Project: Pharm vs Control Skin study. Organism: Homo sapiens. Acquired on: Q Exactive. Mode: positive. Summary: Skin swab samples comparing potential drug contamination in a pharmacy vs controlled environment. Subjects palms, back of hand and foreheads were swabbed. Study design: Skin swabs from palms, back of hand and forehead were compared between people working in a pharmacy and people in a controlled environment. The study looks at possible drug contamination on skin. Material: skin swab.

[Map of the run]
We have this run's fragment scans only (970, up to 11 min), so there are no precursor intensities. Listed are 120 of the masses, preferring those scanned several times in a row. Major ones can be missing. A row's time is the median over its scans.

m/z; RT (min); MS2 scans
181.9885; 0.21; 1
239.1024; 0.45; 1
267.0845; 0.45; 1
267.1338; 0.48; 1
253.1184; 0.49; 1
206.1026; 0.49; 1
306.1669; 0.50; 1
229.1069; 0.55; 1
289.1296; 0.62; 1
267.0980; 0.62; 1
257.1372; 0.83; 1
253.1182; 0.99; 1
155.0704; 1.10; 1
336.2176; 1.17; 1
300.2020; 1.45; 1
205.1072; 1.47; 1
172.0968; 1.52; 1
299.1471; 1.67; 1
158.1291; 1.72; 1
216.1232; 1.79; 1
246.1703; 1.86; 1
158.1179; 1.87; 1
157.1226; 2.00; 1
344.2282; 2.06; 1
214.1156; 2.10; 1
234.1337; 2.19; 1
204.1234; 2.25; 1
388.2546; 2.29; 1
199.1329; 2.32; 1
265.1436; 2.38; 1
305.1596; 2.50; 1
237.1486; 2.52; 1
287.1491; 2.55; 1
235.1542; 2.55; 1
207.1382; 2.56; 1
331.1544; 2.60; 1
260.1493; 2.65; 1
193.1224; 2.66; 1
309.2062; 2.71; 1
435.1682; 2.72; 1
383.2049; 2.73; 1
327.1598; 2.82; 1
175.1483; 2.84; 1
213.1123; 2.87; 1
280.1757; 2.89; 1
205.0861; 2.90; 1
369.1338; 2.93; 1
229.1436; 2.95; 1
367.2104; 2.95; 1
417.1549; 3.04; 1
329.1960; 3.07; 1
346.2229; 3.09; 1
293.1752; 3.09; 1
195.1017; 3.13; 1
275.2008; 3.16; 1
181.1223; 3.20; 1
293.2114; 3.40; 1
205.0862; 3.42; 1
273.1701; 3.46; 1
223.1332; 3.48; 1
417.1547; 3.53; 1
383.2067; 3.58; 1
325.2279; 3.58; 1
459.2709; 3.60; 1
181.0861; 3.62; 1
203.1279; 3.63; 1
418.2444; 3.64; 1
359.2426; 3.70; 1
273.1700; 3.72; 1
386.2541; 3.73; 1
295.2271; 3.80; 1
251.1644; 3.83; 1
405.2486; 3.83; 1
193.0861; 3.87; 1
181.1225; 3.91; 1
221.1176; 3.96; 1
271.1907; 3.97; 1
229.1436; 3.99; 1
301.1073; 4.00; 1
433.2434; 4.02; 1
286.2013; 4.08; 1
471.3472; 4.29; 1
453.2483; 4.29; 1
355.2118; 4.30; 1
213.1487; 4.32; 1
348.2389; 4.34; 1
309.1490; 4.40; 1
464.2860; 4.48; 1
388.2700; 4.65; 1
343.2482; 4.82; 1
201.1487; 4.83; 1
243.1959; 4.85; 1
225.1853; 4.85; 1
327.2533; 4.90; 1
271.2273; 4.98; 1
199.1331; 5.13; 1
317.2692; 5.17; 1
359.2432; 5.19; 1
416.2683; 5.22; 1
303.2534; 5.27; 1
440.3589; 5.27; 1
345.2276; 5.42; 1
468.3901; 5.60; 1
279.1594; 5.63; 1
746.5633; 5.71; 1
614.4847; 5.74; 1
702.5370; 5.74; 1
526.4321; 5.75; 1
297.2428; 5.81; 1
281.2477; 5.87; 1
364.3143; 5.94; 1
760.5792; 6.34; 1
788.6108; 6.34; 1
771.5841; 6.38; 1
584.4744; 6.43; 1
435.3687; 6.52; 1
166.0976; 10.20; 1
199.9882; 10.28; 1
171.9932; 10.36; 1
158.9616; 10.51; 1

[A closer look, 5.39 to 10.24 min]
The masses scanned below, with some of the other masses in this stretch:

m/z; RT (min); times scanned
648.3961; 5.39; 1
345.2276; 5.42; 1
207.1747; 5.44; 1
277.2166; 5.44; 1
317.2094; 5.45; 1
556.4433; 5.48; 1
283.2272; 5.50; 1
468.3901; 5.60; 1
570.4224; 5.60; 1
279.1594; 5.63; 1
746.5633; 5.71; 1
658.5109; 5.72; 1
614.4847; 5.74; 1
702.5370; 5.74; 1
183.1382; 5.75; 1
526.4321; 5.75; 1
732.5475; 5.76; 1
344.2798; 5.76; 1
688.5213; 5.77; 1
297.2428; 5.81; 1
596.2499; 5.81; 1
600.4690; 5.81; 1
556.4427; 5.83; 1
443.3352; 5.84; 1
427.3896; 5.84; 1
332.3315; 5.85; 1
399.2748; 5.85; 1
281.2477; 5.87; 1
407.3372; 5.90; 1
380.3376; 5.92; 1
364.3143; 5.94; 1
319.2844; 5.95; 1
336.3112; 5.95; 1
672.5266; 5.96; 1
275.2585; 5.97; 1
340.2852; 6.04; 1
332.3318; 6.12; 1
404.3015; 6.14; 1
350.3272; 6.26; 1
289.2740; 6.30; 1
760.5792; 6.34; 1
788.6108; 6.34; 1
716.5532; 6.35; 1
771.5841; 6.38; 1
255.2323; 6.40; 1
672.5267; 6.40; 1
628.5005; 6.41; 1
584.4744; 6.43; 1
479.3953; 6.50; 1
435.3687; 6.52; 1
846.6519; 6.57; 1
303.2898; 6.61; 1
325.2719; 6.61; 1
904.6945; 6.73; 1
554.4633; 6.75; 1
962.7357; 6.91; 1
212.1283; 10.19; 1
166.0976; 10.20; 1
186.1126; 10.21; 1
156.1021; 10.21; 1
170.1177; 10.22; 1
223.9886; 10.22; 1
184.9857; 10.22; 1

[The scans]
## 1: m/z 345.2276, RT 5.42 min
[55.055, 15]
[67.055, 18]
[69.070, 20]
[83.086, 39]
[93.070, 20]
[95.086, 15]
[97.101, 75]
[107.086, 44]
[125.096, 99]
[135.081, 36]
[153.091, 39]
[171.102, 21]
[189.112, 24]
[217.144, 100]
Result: C18H33O6+; most likely C18H32O6 as [M+H]+. No structure assigned. Estimated probability 0.96. Class: Fatty Acyls.
Assigned peaks:
55.055 C4H7+
67.055 C5H7+
69.070 C5H9+
83.086 C6H11+
93.070 C7H9+
95.086 C7H11+
97.101 C7H13+
107.086 C8H11+
125.096 C8H13O+
135.081 C9H11O+
153.091 C9H13O2+
171.102 C9H15O3+
189.112 C9H17O4+
217.144 C11H21O4+

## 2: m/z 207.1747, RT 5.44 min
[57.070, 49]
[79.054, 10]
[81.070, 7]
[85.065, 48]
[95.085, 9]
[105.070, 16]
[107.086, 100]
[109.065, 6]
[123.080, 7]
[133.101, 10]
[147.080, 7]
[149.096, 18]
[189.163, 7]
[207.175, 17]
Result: Ion formula C14H23O+; adduct and structure open. Estimated probability 1.00.
Assigned peaks:
57.070 C4H9+
79.054 C6H7+
81.070 C6H9+
85.065 C5H9O+
95.085 C7H11+
105.070 C8H9+
107.086 C8H11+
109.065 C7H9O+ (C7H14 lost)
133.101 C10H13+ (C4H10O lost)
149.096 C10H13O+ (C4H10 lost)
189.163 C14H21+ (H2O lost)
207.175 C14H23O+ (precursor)

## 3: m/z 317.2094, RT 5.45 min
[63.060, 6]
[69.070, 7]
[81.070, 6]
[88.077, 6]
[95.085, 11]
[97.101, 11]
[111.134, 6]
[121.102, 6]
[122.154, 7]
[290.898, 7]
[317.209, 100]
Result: Ion formula C18H30NaO3+; adduct and structure open. Another ion of the same compound would help confirm this. Estimated probability 0.98.
Assigned peaks:
69.070 C5H9+
81.070 C6H9+
95.085 C7H11+
97.101 C7H13+
121.102 C9H13+
317.209 C18H30NaO3+ (precursor)

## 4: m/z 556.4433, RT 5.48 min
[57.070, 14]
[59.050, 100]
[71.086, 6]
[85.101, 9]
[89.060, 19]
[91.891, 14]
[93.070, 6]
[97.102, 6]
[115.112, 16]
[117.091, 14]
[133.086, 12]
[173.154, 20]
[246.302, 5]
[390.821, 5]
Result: C28H62NO9+; most likely C28H58O9 as [M+NH4]+. No structure assigned. Estimated probability 0.95. Class: Organooxygen compounds.
Candidates for C28H58O9 [M+NH4]+, with the chance of each:
CCCCOCC(C)OCC(C)OCC(C)OCC(C)OCC(C)OCC(C)OCC(C)OCC(C)O (49%)
CCCCOC(C)COC(C)COC(C)COC(C)COC(C)COC(C)COC(C)COC(C)CO (8%)
something else (43%)
Assigned peaks:
57.070 C4H9+
59.050 C3H7O+
71.086 C5H11+
85.101 C6H13+
89.060 C4H9O2+
93.070 C7H9+
97.102 C7H13+
115.112 C7H15O+
117.091 C6H13O2+
133.086 C6H13O3+
173.154 C10H21O2+

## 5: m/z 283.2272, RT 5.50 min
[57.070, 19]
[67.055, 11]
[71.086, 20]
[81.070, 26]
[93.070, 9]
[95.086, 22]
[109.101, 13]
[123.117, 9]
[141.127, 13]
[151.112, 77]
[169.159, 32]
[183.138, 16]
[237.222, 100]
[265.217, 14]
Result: Ion formula C17H31O3+; adduct and structure open. Estimated probability 0.99.
Assigned peaks:
57.070 C4H9+
67.055 C5H7+
71.086 C5H11+
81.070 C6H9+
93.070 C7H9+
95.086 C7H11+
109.101 C8H13+
123.117 C9H15+
141.127 C9H17O+
151.112 C10H15O+
169.159 C11H21O+
183.138 C11H19O2+
237.222 C16H29O+ (CH2O2 lost)
265.217 C17H29O2+ (H2O lost)

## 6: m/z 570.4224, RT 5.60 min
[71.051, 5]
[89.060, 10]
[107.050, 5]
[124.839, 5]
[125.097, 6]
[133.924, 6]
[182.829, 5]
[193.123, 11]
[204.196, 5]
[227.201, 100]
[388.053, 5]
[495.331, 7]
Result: C28H60NO10+; most likely C28H56O10 as [M+NH4]+. No structure assigned. Estimated probability 0.95. Class: Fatty Acyls.
Candidates for C28H56O10 [M+NH4]+, with the chance of each:
CCCCCCCCCCCC(=O)OCCOCCOCCOCCOCCOCCOCCOCCO (51%)
something else (49%)
Assigned peaks:
89.060 C4H9O2+
107.050 C7H7O+
125.097 C8H13O+
193.123 C12H17O2+
204.196 C11H26NO2+
227.201 C14H27O2+

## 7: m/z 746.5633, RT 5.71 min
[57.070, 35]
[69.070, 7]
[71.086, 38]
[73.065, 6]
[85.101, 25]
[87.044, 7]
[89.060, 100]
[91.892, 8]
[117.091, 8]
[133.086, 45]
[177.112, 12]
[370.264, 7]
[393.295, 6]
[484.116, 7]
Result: C37H80NO13+; most likely C37H76O13 as [M+NH4]+. No structure assigned. Estimated probability 0.96. Class: Organooxygen compounds.
Assigned peaks:
57.070 C4H9+
69.070 C5H9+
71.086 C5H11+
73.065 C4H9O+
85.101 C6H13+
87.044 C4H7O2+
89.060 C4H9O2+
117.091 C6H13O2+
133.086 C6H13O3+
177.112 C8H17O4+

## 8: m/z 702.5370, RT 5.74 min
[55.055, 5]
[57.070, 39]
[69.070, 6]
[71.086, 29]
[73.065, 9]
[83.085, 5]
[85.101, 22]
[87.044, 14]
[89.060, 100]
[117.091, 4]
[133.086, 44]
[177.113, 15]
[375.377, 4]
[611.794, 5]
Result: C35H76NO12+; most likely C35H72O12 as [M+NH4]+. No structure assigned. Estimated probability 0.95. Class: Organooxygen compounds.
Assigned peaks:
55.055 C4H7+
57.070 C4H9+
69.070 C5H9+
71.086 C5H11+
73.065 C4H9O+
83.085 C6H11+
85.101 C6H13+
87.044 C4H7O2+
89.060 C4H9O2+
117.091 C6H13O2+
133.086 C6H13O3+
177.113 C8H17O4+

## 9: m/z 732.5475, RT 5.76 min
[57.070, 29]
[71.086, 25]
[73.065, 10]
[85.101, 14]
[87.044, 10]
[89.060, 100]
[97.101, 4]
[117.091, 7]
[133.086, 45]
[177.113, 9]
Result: C36H78NO13+; most likely C36H74O13 as [M+NH4]+. No structure assigned. Estimated probability 0.91. Class: Organooxygen compounds.
Candidates for C36H74O13 [M+NH4]+, with the chance of each:
CCCCCCCCCCCCOCCOCCOCCOCCOCCOCCOCCOCCOCCOCCOCCOCCO (46%)
something else (54%)
Assigned peaks:
57.070 C4H9+
71.086 C5H11+
73.065 C4H9O+
85.101 C6H13+
87.044 C4H7O2+
89.060 C4H9O2+
97.101 C7H13+
117.091 C6H13O2+
133.086 C6H13O3+
177.113 C8H17O4+

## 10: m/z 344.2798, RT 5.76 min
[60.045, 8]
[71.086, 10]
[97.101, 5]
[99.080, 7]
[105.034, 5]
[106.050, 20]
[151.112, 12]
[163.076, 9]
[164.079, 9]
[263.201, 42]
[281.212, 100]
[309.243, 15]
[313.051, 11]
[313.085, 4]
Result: C19H38NO4+; most likely C19H34O4 as [M+NH4]+. No structure assigned. Estimated probability 0.88.
Assigned peaks:
71.086 C5H11+
97.101 C7H13+
99.080 C6H11O+
105.034 C7H5O+
151.112 C10H15O+
163.076 C10H11O2+
263.201 C17H27O2+
281.212 C17H29O3+
309.243 C19H33O3+ (H2O + NH3 lost)

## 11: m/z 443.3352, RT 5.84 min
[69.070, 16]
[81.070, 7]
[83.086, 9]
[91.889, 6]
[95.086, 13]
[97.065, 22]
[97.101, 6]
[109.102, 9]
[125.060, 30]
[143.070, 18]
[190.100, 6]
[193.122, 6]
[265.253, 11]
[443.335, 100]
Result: C23H48NaO6+; most likely C23H48O6 as [M+Na]+. No structure assigned. Estimated probability 0.92. Class: Organooxygen compounds. Another ion of the same compound would help confirm this.
Assigned peaks:
69.070 C5H9+
81.070 C6H9+
83.086 C6H11+
95.086 C7H11+
97.065 C6H9O+
97.101 C7H13+
109.102 C8H13+
125.060 C7H9O2+
143.070 C7H11O3+
193.122 C12H17O2+
443.335 C23H48NaO6+ (precursor)

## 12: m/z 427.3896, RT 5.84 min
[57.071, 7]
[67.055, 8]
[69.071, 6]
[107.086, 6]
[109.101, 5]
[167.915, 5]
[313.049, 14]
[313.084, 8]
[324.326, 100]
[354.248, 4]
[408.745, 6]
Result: C25H51N2O3+; most likely C25H50N2O3 as [M+H]+. No structure assigned. Estimated probability 0.93.
Candidates for C25H50N2O3 [M+H]+, with the chance of each:
carboxymethyl-dimethyl-[3-(octadecanoylamino)propyl]azanium, CCCCCCCCCCCCCCCCCC(=O)NCCC[N+](C)(C)CC(=O)[O-] (44%)
something else (56%)
Assigned peaks:
57.071 C4H9+
67.055 C5H7+
69.071 C5H9+
107.086 C8H11+
109.101 C8H13+
324.326 C21H42NO+

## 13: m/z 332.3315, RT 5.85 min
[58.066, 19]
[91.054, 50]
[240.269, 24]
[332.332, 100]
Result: Ion formula C23H42N+; adduct and structure open. Estimated probability 1.00. Class: Benzene and substituted derivatives.
Assigned peaks:
58.066 C3H8N+
91.054 C7H7+
240.269 C16H34N+ (C7H8 lost)
332.332 C23H42N+ (precursor)

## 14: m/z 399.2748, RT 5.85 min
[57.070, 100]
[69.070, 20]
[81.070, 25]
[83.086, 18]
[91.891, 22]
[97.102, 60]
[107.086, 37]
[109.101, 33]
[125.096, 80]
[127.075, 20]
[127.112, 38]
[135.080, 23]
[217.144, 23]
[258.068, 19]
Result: Fragments with one fitting formula: 135.080 C9H11O+, 127.112 C8H15O+, 125.096 C8H13O+, 109.101 C8H13+, 107.086 C8H11+, 97.102 C7H13+, 83.086 C6H11+, 81.070 C6H9+, 69.070 C5H9+.

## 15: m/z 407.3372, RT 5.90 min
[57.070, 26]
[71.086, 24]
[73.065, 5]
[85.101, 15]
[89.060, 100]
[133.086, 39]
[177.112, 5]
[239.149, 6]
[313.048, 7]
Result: Level 2: Laureth-5 | C22H46O6 | [M+H]+ | CCCCCCCCCCCCOCCOCCOCCOCCOCCO Branching and double-bond position are not determined by this spectrum. Class: Organic oxygen compounds / Organooxygen compounds.
Assigned peaks:
57.070 C4H9+
71.086 C5H11+
73.065 C4H9O+
85.101 C6H13+
239.149 C10H23O6+

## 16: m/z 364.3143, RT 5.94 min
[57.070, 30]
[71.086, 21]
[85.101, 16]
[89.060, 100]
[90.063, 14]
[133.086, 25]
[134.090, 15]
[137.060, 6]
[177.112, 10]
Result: C20H43O5+; most likely C20H42O5 as [M+H]+. No structure assigned. The selected precursor is its M+1 isotope peak. Estimated probability 0.73.

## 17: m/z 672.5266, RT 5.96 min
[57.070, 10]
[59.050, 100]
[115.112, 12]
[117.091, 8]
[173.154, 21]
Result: C34H74NO11+; most likely C34H70O11 as [M+NH4]+. No structure assigned. Estimated probability 0.99. Class: Organooxygen compounds.
Candidates for C34H70O11 [M+NH4]+, with the chance of each:
CCCCOC(C)COC(C)COC(C)COC(C)COC(C)COC(C)COC(C)COC(C)COC(C)COC(C)CO (20%)
CCCCOCC(C)OCC(C)OCC(C)OCC(C)OCC(C)OCC(C)OCC(C)OCC(C)OCC(C)OCC(C)O (in silico) (18%)
something else (62%)
Assigned peaks:
57.070 C4H9+
59.050 C3H7O+
115.112 C7H15O+
117.091 C6H13O2+
173.154 C10H21O2+

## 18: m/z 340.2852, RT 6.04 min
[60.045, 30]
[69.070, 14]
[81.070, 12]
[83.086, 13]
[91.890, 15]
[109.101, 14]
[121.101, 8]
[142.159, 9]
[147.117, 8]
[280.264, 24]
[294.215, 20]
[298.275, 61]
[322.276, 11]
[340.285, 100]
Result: Ion formula C20H38NO3+; adduct and structure open. Estimated probability 1.00.
Assigned peaks:
60.045 C2H6NO+
69.070 C5H9+
81.070 C6H9+
83.086 C6H11+
109.101 C8H13+
121.101 C9H13+
142.159 C9H20N+
147.117 C11H15+
280.264 C18H34NO+ (C2H4O2 lost)
298.275 C18H36NO2+ (C2H2O lost)
340.285 C20H38NO3+ (precursor)

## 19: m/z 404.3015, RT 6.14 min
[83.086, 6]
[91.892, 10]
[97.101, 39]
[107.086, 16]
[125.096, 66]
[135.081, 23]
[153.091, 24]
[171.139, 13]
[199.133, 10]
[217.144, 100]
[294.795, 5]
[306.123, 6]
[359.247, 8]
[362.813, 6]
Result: C21H42NO6+; most likely C21H38O6 as [M+NH4]+. No structure assigned. Estimated probability 0.96. Class: Fatty Acyls.
Candidates for C21H38O6 [M+NH4]+, with the chance of each:
CCOC(=O)CCCCCCCOC(=O)CCCCCCCC(=O)OCC (in silico) (12%)
CCOC(=O)CCCCCCCC(=O)OCCCCCCCCCC(=O)O (in silico) (7%)
something else (81%)
Assigned peaks:
83.086 C6H11+
97.101 C7H13+
107.086 C8H11+
125.096 C8H13O+
135.081 C9H11O+
153.091 C9H13O2+
171.139 C10H19O2+
199.133 C11H19O3+
217.144 C11H21O4+

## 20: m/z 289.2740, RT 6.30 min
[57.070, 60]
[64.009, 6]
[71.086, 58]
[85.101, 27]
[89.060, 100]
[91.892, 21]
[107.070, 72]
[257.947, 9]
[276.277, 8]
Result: C17H37O3+; most likely C17H36O3 as [M+H]+. No structure assigned. Estimated probability 0.98. Class: Organooxygen compounds.
Candidates for C17H36O3 [M+H]+, with the chance of each:
2-(2-tridecoxyethoxy)ethanol, CCCCCCCCCCCCCOCCOCCO (27%)
something else (73%)
Assigned peaks:
57.070 C4H9+
71.086 C5H11+
85.101 C6H13+
107.070 C4H11O3+

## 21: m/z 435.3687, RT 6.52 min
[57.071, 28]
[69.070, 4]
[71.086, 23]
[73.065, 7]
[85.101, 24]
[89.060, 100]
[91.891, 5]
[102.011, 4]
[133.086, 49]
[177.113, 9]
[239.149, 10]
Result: C24H51O6+; most likely C24H50O6 as [M+H]+. No structure assigned. Estimated probability 0.98. Class: Organooxygen compounds.
Candidates for C24H50O6 [M+H]+, with the chance of each:
CCCCCCCCCCCCCCOCCOCCOCCOCCOCCO (53%)
something else (47%)
Assigned peaks:
57.071 C4H9+
69.070 C5H9+
71.086 C5H11+
73.065 C4H9O+
85.101 C6H13+
239.149 C10H23O6+

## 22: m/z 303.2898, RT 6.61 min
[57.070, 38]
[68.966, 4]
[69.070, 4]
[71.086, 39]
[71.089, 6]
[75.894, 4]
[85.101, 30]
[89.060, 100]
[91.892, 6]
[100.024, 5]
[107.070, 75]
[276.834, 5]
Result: C18H39O3+; most likely C18H38O3 as [M+H]+. No structure assigned. Estimated probability 0.99. Class: Organooxygen compounds.
Candidates for C18H38O3 [M+H]+, with the chance of each:
2-(2-tetradecoxyethoxy)ethanol, CCCCCCCCCCCCCCOCCOCCO (51%)
something else (49%)
Assigned peaks:
57.070 C4H9+
69.070 C5H9+
71.086 C5H11+
85.101 C6H13+
107.070 C4H11O3+

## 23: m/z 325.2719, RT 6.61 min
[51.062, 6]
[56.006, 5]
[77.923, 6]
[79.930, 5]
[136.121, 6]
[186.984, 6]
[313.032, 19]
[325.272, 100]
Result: Comes out with scan 22, and together they fit one molecule, C18H38O3, as [M+H]+ there and [M+Na]+ here. The ion is then C18H38NaO3+.

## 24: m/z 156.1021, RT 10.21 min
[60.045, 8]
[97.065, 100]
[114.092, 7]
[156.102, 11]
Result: Ion formula C8H14NO2+; adduct and structure open. Estimated probability 1.00.
Assigned peaks:
60.045 C2H6NO+ (C6H8O lost)
97.065 C6H9O+ (C2H5NO lost)
114.092 C6H12NO+ (C2H2O lost)
156.102 C8H14NO2+ (precursor)

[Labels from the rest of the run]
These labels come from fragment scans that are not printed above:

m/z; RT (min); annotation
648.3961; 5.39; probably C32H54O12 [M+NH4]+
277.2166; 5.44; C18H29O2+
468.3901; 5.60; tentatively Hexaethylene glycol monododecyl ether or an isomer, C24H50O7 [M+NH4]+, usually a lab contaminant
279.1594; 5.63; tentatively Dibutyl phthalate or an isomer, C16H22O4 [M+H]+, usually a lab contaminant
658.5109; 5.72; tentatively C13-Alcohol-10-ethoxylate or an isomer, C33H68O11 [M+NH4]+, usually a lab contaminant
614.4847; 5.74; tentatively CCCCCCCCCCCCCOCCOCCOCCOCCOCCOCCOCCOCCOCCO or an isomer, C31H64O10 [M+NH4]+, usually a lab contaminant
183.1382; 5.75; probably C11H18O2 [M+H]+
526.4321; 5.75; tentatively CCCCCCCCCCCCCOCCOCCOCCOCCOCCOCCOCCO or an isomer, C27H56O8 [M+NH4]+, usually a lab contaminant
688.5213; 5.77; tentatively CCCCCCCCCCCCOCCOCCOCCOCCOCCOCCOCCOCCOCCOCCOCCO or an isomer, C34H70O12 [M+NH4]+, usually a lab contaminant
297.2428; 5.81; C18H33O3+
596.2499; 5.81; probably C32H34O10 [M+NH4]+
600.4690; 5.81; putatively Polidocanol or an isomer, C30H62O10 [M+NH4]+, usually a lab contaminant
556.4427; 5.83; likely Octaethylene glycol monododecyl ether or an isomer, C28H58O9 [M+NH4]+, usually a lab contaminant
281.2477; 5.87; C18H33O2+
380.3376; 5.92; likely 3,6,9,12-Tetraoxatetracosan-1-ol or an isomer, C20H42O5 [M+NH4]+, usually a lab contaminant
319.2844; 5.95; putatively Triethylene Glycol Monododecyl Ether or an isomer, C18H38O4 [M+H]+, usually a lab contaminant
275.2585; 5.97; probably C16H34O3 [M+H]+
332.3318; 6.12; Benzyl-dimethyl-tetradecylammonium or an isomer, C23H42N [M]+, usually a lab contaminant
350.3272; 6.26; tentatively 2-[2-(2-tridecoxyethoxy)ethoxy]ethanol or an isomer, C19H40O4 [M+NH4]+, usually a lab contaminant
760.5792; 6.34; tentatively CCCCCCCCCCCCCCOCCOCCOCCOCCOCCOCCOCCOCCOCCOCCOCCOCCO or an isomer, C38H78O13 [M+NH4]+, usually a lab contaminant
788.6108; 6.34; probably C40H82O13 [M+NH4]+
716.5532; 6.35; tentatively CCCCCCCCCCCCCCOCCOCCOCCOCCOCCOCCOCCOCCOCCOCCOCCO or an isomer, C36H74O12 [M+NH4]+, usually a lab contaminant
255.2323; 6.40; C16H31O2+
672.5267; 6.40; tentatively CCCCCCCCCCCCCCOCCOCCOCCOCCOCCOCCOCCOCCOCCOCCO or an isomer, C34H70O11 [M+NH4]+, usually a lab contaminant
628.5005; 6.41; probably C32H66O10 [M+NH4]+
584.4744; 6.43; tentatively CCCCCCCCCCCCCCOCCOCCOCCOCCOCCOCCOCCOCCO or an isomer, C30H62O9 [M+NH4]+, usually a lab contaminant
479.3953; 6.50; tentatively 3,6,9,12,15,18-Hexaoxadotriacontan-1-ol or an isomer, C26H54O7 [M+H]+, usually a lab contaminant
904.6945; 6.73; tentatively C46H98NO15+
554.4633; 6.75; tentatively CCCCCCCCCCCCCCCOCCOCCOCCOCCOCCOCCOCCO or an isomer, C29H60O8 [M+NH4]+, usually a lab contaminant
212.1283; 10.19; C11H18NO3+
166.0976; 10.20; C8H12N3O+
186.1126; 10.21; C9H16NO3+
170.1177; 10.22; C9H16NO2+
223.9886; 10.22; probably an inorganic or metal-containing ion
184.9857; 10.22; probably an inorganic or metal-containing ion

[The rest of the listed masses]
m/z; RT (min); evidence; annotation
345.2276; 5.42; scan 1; probably C18H32O6 [M+H]+
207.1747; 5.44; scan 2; C14H23O+
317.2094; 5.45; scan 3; probably C18H30NaO3+
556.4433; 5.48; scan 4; probably C28H58O9 [M+NH4]+
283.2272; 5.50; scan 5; C17H31O3+
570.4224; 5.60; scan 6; probably C28H56O10 [M+NH4]+
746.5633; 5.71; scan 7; probably C37H76O13 [M+NH4]+, in a PEG-type series, so probably a contaminant
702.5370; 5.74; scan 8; probably C35H72O12 [M+NH4]+, in a PEG-type series, so probably a contaminant
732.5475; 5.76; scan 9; probably C36H74O13 [M+NH4]+
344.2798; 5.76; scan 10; probably C19H34O4 [M+NH4]+
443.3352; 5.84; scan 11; probably C23H48O6 [M+Na]+
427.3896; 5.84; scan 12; probably C25H50N2O3 [M+H]+
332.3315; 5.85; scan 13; C23H42N+
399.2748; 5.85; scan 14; unassigned
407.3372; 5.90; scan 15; putatively Laureth-5 or an isomer, C22H46O6 [M+H]+, usually a lab contaminant
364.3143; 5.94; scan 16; perhaps an isotope peak of C20H43O5+
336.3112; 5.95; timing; probably [M+NH4]+ of the molecule that gives 319.2844 (putatively Triethylene Glycol Monododecyl Ether or an isomer), usually a lab contaminant
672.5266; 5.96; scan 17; probably C34H70O11 [M+NH4]+
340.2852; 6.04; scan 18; C20H38NO3+
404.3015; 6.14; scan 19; probably C21H38O6 [M+NH4]+
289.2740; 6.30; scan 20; probably C17H36O3 [M+H]+
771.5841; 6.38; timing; probably [M+H]+ of the molecule that gives 788.6108 (C40H82O13)
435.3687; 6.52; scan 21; probably C24H50O6 [M+H]+
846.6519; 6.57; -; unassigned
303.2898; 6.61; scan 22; probably C18H38O3 [M+H]+
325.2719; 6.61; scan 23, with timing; probably [M+Na]+ of the molecule that gives 303.2898 (C18H38O3)
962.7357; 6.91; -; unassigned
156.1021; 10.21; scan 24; C8H14NO2+

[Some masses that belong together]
- At 5.95 min, 2 masses probably come from one molecule, putatively Triethylene Glycol Monododecyl Ether or an isomer (C18H38O4), usually a lab contaminant: 319.2844 [M+H]+ and 336.3112 [M+NH4]+.
- At 6.34 min, 2 masses probably come from one molecule, C40H82O13: 788.6108 [M+NH4]+ and 771.5841 [M+H]+.
- At 6.61 min, 2 masses probably come from one molecule, C18H38O3: 303.2898 [M+H]+ and 325.2719 [M+Na]+.